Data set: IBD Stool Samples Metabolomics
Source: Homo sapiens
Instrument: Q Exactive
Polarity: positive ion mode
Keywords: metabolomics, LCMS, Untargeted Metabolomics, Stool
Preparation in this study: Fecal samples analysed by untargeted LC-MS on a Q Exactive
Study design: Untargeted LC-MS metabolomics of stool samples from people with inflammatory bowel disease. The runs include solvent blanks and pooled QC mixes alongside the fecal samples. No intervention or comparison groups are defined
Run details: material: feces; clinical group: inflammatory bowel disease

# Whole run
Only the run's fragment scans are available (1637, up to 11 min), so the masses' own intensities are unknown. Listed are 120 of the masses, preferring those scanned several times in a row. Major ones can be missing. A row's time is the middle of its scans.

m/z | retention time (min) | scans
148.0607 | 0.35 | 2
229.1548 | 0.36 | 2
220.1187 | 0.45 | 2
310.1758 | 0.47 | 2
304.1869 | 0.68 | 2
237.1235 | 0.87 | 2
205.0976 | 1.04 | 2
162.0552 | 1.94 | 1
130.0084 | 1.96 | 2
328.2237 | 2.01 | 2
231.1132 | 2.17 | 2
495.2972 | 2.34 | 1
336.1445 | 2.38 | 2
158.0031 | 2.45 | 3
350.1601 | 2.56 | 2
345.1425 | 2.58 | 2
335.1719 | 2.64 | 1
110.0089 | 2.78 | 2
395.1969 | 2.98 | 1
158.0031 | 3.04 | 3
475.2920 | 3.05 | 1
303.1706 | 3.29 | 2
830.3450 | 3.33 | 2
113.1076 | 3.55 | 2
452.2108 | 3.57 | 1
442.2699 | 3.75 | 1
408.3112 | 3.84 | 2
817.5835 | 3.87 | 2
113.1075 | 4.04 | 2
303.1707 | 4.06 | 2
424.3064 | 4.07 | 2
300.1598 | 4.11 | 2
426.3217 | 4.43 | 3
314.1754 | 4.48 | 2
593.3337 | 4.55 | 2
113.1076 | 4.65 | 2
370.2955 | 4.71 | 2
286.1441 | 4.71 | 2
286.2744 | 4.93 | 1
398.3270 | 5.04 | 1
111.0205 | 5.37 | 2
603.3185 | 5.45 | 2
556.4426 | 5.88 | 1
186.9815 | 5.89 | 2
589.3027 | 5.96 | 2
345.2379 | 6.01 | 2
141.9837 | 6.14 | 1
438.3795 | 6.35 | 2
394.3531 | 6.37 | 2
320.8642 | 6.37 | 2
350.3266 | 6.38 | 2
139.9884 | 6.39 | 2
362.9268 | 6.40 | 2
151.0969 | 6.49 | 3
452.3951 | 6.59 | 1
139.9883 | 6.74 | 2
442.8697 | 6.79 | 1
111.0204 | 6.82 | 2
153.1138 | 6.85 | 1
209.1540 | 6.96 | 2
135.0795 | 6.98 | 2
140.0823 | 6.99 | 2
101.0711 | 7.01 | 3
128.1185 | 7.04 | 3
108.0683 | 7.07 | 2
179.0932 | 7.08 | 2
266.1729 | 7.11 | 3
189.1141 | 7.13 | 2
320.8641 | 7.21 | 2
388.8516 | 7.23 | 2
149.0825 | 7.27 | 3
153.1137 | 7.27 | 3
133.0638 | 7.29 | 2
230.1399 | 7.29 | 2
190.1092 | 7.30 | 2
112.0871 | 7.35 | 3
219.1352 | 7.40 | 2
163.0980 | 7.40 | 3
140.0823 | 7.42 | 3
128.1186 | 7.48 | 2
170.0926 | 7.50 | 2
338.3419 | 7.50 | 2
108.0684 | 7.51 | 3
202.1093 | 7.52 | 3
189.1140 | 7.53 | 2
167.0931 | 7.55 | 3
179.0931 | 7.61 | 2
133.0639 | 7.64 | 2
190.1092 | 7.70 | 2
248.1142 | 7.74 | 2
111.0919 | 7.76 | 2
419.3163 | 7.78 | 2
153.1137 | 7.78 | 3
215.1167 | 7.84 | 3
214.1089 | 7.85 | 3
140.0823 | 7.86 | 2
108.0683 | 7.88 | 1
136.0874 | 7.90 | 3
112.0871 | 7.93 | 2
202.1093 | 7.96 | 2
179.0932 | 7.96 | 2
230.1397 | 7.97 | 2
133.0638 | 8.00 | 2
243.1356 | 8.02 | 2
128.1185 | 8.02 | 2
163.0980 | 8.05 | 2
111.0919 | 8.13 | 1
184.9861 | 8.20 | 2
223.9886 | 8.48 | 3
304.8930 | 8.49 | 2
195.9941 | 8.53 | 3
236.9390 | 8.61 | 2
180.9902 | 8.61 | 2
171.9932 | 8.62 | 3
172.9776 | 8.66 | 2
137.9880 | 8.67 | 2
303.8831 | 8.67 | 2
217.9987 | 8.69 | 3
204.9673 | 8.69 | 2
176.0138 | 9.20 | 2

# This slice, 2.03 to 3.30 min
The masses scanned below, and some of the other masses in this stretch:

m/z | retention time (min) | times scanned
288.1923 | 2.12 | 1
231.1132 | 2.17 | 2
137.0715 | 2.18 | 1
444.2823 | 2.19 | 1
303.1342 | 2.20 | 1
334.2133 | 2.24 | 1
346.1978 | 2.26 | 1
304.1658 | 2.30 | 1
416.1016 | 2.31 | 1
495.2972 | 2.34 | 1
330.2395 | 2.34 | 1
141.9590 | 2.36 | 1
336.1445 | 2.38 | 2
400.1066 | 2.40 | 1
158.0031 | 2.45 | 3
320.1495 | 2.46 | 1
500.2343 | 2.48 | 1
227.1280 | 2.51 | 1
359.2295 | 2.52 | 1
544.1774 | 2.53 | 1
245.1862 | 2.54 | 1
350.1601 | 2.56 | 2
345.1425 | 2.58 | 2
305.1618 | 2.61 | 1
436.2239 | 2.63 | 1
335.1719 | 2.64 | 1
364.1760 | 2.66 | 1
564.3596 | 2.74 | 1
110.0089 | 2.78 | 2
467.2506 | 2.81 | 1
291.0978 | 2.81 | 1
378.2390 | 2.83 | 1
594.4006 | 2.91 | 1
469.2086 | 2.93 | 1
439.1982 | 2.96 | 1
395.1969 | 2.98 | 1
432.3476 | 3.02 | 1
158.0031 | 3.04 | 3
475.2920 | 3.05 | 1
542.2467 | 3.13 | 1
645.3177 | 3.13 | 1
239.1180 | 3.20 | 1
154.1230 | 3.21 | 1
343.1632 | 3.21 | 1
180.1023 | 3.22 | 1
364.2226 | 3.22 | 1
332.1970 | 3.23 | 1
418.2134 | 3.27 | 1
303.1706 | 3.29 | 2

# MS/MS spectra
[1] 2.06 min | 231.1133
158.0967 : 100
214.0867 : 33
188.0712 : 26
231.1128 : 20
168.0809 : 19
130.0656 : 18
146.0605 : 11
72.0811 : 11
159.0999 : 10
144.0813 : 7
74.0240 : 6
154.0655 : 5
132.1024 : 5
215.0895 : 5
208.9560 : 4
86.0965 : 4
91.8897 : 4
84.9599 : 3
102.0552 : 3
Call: Level 2: Tetrahydroharman-3-carboxylic acid | C13H14N2O2 | [M+H]+ | CC1NC(C(=O)O)Cc2c1[nH]c1ccccc21 Isomers are not excluded. Belongs to Alkaloids and derivatives > Harmala alkaloids.
Assigned peaks:
  74.0240 C2H4NO2+
  102.0552 C4H8NO2+
  130.0656 C9H8N+ indolylmethyl (quinolinium)
  144.0813 C10H10N+ loss of C3H5NO2
  146.0605 C9H8NO+ loss of C4H7NO
  154.0655 C11H8N+ loss of C2H7NO2
  158.0967 C11H12N+ loss of C2H3NO2
  168.0809 C12H10N+ loss of CH5NO2
  188.0712 C11H10NO2+ loss of C2H5N
  214.0867 C13H12NO2+ loss of NH3
  231.1128 C13H15N2O2+ precursor

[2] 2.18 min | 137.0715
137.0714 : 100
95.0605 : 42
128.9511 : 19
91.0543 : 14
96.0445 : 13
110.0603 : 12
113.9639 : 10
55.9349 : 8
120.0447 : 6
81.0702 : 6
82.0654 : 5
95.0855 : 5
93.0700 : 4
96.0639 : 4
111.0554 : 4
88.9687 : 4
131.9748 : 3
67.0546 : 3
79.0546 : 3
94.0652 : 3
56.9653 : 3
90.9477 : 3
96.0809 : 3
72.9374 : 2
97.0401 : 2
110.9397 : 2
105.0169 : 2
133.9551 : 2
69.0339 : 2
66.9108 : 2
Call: Composition C7H9N2O+; not identified further.
Assigned peaks:
  67.0546 C5H7+ loss of C2H2N2O
  69.0339 C4H5O+ loss of C3H4N2
  79.0546 C6H7+ loss of CH2N2O
  81.0702 C6H9+ loss of CN2O
  82.0654 C5H8N+ loss of C2HNO
  94.0652 C6H8N+ loss of HNCO
  95.0605 C5H7N2+ loss of C2H2O
  96.0445 C5H6NO+ loss of C2H3N
  97.0401 C4H5N2O+ loss of C3H4
  110.0603 C6H8NO+ loss of HCN
  111.0554 C5H7N2O+ loss of C2H2
  120.0447 C7H6NO+ loss of NH3
  137.0714 C7H9N2O+ precursor

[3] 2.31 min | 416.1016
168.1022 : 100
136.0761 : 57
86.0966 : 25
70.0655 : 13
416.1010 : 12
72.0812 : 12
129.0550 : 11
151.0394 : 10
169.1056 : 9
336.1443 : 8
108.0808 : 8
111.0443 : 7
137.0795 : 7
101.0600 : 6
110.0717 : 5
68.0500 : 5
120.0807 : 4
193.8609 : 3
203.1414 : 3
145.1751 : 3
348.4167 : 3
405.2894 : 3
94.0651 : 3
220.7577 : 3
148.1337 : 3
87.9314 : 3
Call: Fragments with one fitting formula: 168.1022 C9H14NO2+, 136.0761 C8H10NO+, 129.0550 C6H9O3+, 111.0443 C6H7O2+, 110.0717 C5H8N3+, 108.0808 C7H10N+, 101.0600 C5H9O2+, 86.0966 C5H12N+, 72.0812 C4H10N+, 70.0655 C4H8N+, 68.0500 C4H6N+. Possible markers: 136.0761 (tyrosine immonium), 86.0966 (leucine or isoleucine immonium). Formula candidates: C17H22NO9S+ 0.49; C20H19ClN3O5+ 0.15.

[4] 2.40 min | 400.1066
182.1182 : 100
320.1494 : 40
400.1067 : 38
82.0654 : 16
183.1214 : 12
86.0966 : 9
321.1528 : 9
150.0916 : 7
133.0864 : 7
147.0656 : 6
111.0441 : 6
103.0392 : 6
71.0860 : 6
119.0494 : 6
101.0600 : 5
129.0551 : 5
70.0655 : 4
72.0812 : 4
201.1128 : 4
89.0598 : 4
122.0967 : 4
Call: Neutral losses: SO3 to 320.1494. Formula candidates: C17H22NO8S+ 0.79. Under C17H22NO8S+: fragments: 320.1494 C17H22NO5+, 201.1128 C10H17O4+, 182.1182 C10H16NO2+, 150.0916 C9H12NO+, 147.0656 C6H11O4+, 133.0864 C6H13O3+, 129.0551 C6H9O3+, 119.0494 C8H7O+, 111.0441 C6H7O2+, 103.0392 C4H7O3+, 101.0600 C5H9O2+, 89.0598 C4H9O2+, 86.0966 C5H12N+, 82.0654 C5H8N+, 72.0812 C4H10N+, 71.0860 C5H11+, 70.0655 C4H8N+.

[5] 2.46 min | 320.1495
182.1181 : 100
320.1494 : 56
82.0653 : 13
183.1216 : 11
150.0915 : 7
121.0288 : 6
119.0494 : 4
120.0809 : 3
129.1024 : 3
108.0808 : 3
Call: [M+H]+ of C17H21NO5; a weak lead is COC(=O)C1C(OC(=O)c2cccc(O)c2)CC2CCC1N2C or something close to it. Class: Benzene and substituted derivatives.
Assigned peaks:
  82.0653 C5H8N+
  121.0288 C7H5O2+
  150.0915 C9H12NO+
  182.1181 C10H16NO2+
  320.1494 C17H22NO5+ precursor
Possible structures for C17H21NO5 [M+H]+ (probability):
  0.33 COC(=O)C1C(OC(=O)c2cccc(O)c2)CC2CCC1N2C
  0.26 COC(=O)C1C(OC(=O)c2ccc(O)cc2)CC2CCC1N2C
  0.41 not listed

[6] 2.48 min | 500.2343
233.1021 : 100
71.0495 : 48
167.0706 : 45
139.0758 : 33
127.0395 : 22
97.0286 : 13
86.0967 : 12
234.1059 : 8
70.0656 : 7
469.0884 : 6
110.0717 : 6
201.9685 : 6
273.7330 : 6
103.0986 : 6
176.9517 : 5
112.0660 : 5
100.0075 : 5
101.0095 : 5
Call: C20H38NO13+; most likely C20H34O13 as [M+NH4]+. No structure assigned.
Assigned peaks:
  71.0495 C4H7O+
  97.0286 C5H5O2+
  127.0395 C6H7O3+
  139.0758 C8H11O2+
  167.0706 C9H11O3+
  233.1021 C10H17O6+

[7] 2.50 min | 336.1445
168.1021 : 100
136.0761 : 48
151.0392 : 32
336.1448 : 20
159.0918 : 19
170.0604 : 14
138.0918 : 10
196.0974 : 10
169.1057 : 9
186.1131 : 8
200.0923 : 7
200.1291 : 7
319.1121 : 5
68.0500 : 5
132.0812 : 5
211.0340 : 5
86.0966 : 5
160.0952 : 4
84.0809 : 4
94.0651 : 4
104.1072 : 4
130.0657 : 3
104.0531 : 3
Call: C17H22NO6+; most likely C17H21NO6 as [M+H]+. No structure assigned. Class: Benzene and substituted derivatives.
Assigned peaks:
  68.0500 C4H6N+
  84.0809 C5H10N+
  86.0966 C5H12N+
  94.0651 C6H8N+
  104.1072 C5H14NO+
  132.0812 C9H10N+
  136.0761 C8H10NO+
  138.0918 C8H12NO+
  151.0392 C8H7O3+
  168.1021 C9H14NO2+
  170.0604 C11H8NO+
  186.1131 C9H16NO3+
  196.0974 C10H14NO3+
  200.0923 C9H14NO4+
  200.1291 C10H18NO3+
  336.1448 C17H22NO6+ precursor
Possible structures for C17H21NO6 [M+H]+ (probability):
  0.17 COC(=O)C1C2CCC(CC1OC(=O)c1ccc(O)c(OC)c1)N2 (in silico)
  0.83 not listed

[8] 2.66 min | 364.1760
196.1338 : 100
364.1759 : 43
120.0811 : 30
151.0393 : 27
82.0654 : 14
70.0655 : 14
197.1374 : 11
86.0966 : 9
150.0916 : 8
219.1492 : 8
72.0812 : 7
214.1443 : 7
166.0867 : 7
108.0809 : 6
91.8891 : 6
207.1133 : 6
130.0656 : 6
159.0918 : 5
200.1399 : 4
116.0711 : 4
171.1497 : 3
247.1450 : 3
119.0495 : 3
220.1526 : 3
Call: C19H26NO6+; most likely C19H25NO6 as [M+H]+. No structure assigned.
Assigned peaks:
  70.0655 C4H8N+
  72.0812 C4H10N+
  82.0654 C5H8N+
  86.0966 C5H12N+
  108.0809 C7H10N+
  120.0811 C8H10N+
  130.0656 C9H8N+
  150.0916 C9H12NO+
  151.0393 C8H7O3+
  166.0867 C9H12NO2+
  196.1338 C11H18NO2+
  214.1443 C11H20NO3+
  364.1759 C19H26NO6+ precursor

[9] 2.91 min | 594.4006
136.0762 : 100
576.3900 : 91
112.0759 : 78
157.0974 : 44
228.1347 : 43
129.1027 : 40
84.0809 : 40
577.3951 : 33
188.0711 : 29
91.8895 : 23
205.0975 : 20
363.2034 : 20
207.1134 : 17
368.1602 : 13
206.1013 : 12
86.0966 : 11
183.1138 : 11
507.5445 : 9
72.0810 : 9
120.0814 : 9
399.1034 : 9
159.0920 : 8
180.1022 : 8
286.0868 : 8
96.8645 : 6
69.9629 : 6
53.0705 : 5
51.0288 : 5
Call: Ion formula probably C33H56NO8+.
Assigned peaks:
  72.0810 C4H10N+
  84.0809 C5H10N+
  86.0966 C5H12N+
  112.0759 C6H10NO+
  120.0814 C8H10N+
  136.0762 C8H10NO+
  180.1022 C10H14NO2+
  188.0711 C11H10NO2+
  576.3900 C33H54NO7+ loss of H2O

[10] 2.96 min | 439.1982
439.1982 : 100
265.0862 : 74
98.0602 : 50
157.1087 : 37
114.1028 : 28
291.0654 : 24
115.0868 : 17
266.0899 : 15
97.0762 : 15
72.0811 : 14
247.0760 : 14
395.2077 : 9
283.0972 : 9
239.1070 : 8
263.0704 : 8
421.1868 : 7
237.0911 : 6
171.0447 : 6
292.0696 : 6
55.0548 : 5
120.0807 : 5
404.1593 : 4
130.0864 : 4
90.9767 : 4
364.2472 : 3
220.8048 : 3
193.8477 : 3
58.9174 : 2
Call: [M+H]+ of C23H26N4O5; a weak lead is NC(N)=NCCCCNC(=O)C1c2cc(C=CC(=O)O)ccc2OC1c1ccc(O)cc1 or something close to it.
Assigned peaks:
  55.0548 C4H7+
  72.0811 C4H10N+
  97.0762 C5H9N2+
  98.0602 C5H8NO+
  114.1028 C5H12N3+
  115.0868 C5H11N2O+
  120.0807 C8H10N+
  130.0864 C6H12NO2+
  157.1087 C6H13N4O+
  171.0447 C11H7O2+
  237.0911 C16H13O2+
  239.1070 C16H15O2+
  247.0760 C17H11O2+
  263.0704 C17H11O3+
  265.0862 C17H13O3+
  283.0972 C17H15O4+
  291.0654 C18H11O4+
  395.2077 C22H27N4O3+ loss of CO2
  421.1868 C23H25N4O4+ loss of H2O
  439.1982 C23H27N4O5+ precursor
Possible structures for C23H26N4O5 [M+H]+ (probability):
  0.38 NC(N)=NCCCCNC(=O)C1c2cc(C=CC(=O)O)ccc2OC1c1ccc(O)cc1
  0.07 NC(N)=NCCCCNC(=O)C=Cc1ccc2c(c1)C(C(=O)O)C(c1ccc(O)cc1)O2
  0.03 N=C(N)NCCCCNC(=O)C1C(=Cc2ccc(O)cc2)C(=O)OC1c1ccc(O)cc1 (in silico)
  0.52 not listed

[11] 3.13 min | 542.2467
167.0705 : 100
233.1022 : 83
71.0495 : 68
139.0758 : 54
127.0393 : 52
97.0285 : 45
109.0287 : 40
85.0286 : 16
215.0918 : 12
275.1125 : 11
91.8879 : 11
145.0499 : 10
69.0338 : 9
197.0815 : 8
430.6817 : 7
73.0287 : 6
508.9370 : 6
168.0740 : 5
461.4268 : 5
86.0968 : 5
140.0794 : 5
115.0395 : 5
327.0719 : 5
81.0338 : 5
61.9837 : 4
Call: Fragments with one fitting formula: 167.0705 C9H11O3+, 145.0499 C6H9O4+, 139.0758 C8H11O2+, 127.0393 C6H7O3+, 109.0287 C6H5O2+, 97.0285 C5H5O2+, 86.0968 C5H12N+, 85.0286 C4H5O2+, 73.0287 C3H5O2+, 71.0495 C4H7O+, 69.0338 C4H5O+.

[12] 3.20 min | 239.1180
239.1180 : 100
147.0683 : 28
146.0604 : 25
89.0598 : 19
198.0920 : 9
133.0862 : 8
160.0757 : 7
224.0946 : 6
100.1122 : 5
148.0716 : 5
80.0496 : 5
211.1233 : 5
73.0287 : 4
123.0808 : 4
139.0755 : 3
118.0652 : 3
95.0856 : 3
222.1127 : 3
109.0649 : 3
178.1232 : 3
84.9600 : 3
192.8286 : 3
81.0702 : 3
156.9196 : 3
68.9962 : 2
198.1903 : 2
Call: Composition C15H15N2O+; not identified further. This scan alone may not settle the call.
Assigned peaks:
  80.0496 C5H6N+
  81.0702 C6H9+
  95.0856 C7H11+
  109.0649 C7H9O+
  118.0652 C8H8N+
  123.0808 C8H11O+
  146.0604 C9H8NO+ loss of C6H7N
  147.0683 C9H9NO+•
  160.0757 C10H10NO+ loss of C5H5N
  198.0920 C13H12NO+ loss of C2H3N
  211.1233 C14H15N2+ loss of CO
  224.0946 C14H12N2O+•
  239.1180 C15H15N2O+ precursor

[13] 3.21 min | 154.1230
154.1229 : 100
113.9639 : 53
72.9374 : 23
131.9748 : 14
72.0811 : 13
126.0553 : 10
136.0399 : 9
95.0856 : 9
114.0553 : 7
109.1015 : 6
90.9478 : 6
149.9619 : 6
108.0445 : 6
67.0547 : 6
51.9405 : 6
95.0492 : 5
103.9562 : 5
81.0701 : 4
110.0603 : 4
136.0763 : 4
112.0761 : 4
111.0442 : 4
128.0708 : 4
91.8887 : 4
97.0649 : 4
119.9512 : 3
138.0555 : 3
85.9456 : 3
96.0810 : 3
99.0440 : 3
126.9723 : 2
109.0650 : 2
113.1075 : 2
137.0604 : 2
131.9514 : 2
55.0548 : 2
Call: Ion formula probably C9H16NO+. This scan alone may not settle the call.

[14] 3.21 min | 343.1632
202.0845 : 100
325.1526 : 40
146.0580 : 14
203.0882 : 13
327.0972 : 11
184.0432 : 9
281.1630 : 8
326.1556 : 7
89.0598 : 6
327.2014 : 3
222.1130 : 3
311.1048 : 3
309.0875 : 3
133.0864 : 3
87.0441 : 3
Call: Ion formula probably C17H24N2NaO4+. This scan alone may not settle the call.
Assigned peaks:
  146.0580 C7H9NNaO+
  202.0845 C10H13NNaO2+
  281.1630 C16H22N2NaO+ loss of CH2O3
  325.1526 C17H22N2NaO3+ loss of H2O

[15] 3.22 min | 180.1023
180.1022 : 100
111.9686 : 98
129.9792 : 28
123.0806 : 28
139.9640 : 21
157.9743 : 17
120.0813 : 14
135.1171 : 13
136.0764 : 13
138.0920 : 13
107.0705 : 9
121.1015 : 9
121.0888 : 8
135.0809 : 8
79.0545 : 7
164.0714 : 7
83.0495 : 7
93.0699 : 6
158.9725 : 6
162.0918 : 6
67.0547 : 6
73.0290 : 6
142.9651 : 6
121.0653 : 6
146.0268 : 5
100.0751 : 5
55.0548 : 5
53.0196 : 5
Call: Composition C10H14NO2+; not identified further.

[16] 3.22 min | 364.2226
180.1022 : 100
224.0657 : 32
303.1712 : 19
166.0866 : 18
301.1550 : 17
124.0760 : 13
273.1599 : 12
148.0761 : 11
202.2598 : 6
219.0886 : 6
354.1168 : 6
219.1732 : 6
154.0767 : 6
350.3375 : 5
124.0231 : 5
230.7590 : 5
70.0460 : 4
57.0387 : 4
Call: Neutral losses: C3H9NO2 to 273.1599. Fragments with one fitting formula: 166.0866 C9H12NO2+, 124.0760 C7H10NO+.

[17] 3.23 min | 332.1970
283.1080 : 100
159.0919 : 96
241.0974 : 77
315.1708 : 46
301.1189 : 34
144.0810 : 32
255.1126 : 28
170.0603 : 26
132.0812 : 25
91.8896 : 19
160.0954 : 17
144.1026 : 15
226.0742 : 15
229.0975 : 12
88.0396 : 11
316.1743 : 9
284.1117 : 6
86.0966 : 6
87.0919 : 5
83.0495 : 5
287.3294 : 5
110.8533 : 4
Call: C18H26N3O3+; most likely C18H25N3O3 as [M+H]+. No structure assigned. Class: Carboxylic acids and derivatives.
Assigned peaks:
  83.0495 C5H7O+
  86.0966 C5H12N+
  87.0919 C4H11N2+
  88.0396 C3H6NO2+
  132.0812 C9H10N+
  144.0810 C10H10N+
  144.1026 C7H14NO2+
  159.0919 C10H11N2+
  170.0603 C11H8NO+
  229.0975 C13H13N2O2+
  255.1126 C15H15N2O2+
  315.1708 C18H23N2O3+ loss of NH3
Possible structures for C18H25N3O3 [M+H]+ (probability):
  0.45 COC(=O)C(CC(C)C)NC(=O)C(N)Cc1c[nH]c2ccccc12
  0.55 not listed

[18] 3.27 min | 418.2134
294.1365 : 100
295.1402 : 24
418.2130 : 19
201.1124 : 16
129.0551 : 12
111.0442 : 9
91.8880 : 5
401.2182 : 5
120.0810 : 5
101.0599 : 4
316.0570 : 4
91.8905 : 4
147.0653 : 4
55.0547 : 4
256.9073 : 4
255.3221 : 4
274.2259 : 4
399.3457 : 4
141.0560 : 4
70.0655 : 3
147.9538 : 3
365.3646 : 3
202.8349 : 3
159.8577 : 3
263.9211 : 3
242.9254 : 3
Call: Fragments with one fitting formula: 129.0551 C6H9O3+, 111.0442 C6H7O2+.

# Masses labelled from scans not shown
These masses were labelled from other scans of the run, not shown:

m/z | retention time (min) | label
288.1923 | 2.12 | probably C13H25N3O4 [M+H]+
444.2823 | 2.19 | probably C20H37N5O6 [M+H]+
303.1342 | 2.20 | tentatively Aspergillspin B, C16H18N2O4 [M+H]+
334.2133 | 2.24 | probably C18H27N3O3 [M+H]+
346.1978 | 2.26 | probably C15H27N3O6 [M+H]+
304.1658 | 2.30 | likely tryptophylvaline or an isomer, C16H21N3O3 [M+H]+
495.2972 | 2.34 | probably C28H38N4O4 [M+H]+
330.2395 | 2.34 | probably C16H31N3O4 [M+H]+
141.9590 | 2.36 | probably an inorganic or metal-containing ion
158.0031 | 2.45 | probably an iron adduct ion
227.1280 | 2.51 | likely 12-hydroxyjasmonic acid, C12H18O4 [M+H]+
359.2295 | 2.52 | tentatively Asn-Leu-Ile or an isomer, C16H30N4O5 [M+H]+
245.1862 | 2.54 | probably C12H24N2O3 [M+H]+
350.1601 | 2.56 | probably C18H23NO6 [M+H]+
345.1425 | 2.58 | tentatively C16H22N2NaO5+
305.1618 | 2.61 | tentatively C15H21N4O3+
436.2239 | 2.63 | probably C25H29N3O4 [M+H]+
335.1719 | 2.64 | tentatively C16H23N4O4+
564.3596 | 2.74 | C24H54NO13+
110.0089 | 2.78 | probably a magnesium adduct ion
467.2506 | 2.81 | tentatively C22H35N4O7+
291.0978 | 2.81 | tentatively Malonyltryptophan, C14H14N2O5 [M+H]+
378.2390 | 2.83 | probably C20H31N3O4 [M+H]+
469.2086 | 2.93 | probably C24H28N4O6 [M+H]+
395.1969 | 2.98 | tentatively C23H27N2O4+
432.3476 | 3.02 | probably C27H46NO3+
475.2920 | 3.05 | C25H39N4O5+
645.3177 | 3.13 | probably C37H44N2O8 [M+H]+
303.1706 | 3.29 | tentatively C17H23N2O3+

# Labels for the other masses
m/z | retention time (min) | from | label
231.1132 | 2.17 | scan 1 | putatively Tetrahydroharman-3-carboxylic acid, C13H14N2O2 [M+H]+
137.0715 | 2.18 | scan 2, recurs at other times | C7H9N2O+ (perhaps background, or a peak's tail)
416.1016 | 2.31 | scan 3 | unassigned
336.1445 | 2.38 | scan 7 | probably C17H21NO6 [M+H]+
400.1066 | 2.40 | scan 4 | unassigned
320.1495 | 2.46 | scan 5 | tentatively COC(=O)C1C(OC(=O)c2cccc(O)c2)CC2CCC1N2C or an isomer, C17H21NO5 [M+H]+
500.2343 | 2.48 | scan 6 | probably C20H34O13 [M+NH4]+
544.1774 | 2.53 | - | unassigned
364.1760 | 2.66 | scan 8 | probably C19H25NO6 [M+H]+
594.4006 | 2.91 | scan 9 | tentatively C33H56NO8+
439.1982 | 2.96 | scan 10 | tentatively NC(N)=NCCCCNC(=O)C1c2cc(C=CC(=O)O)ccc2OC1c1ccc(O)cc1 or an isomer, C23H26N4O5 [M+H]+
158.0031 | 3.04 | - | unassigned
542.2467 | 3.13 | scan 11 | unassigned
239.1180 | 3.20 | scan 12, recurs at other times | probably C15H15N2O+ (perhaps background, or a peak's tail)
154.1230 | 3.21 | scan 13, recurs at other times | tentatively C9H16NO+ (perhaps background, or a peak's tail)
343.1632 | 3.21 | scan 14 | tentatively C17H24N2NaO4+
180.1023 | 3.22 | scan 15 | probably C10H14NO2+
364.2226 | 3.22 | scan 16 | unassigned
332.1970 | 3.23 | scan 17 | probably C18H25N3O3 [M+H]+
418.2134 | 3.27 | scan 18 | unassigned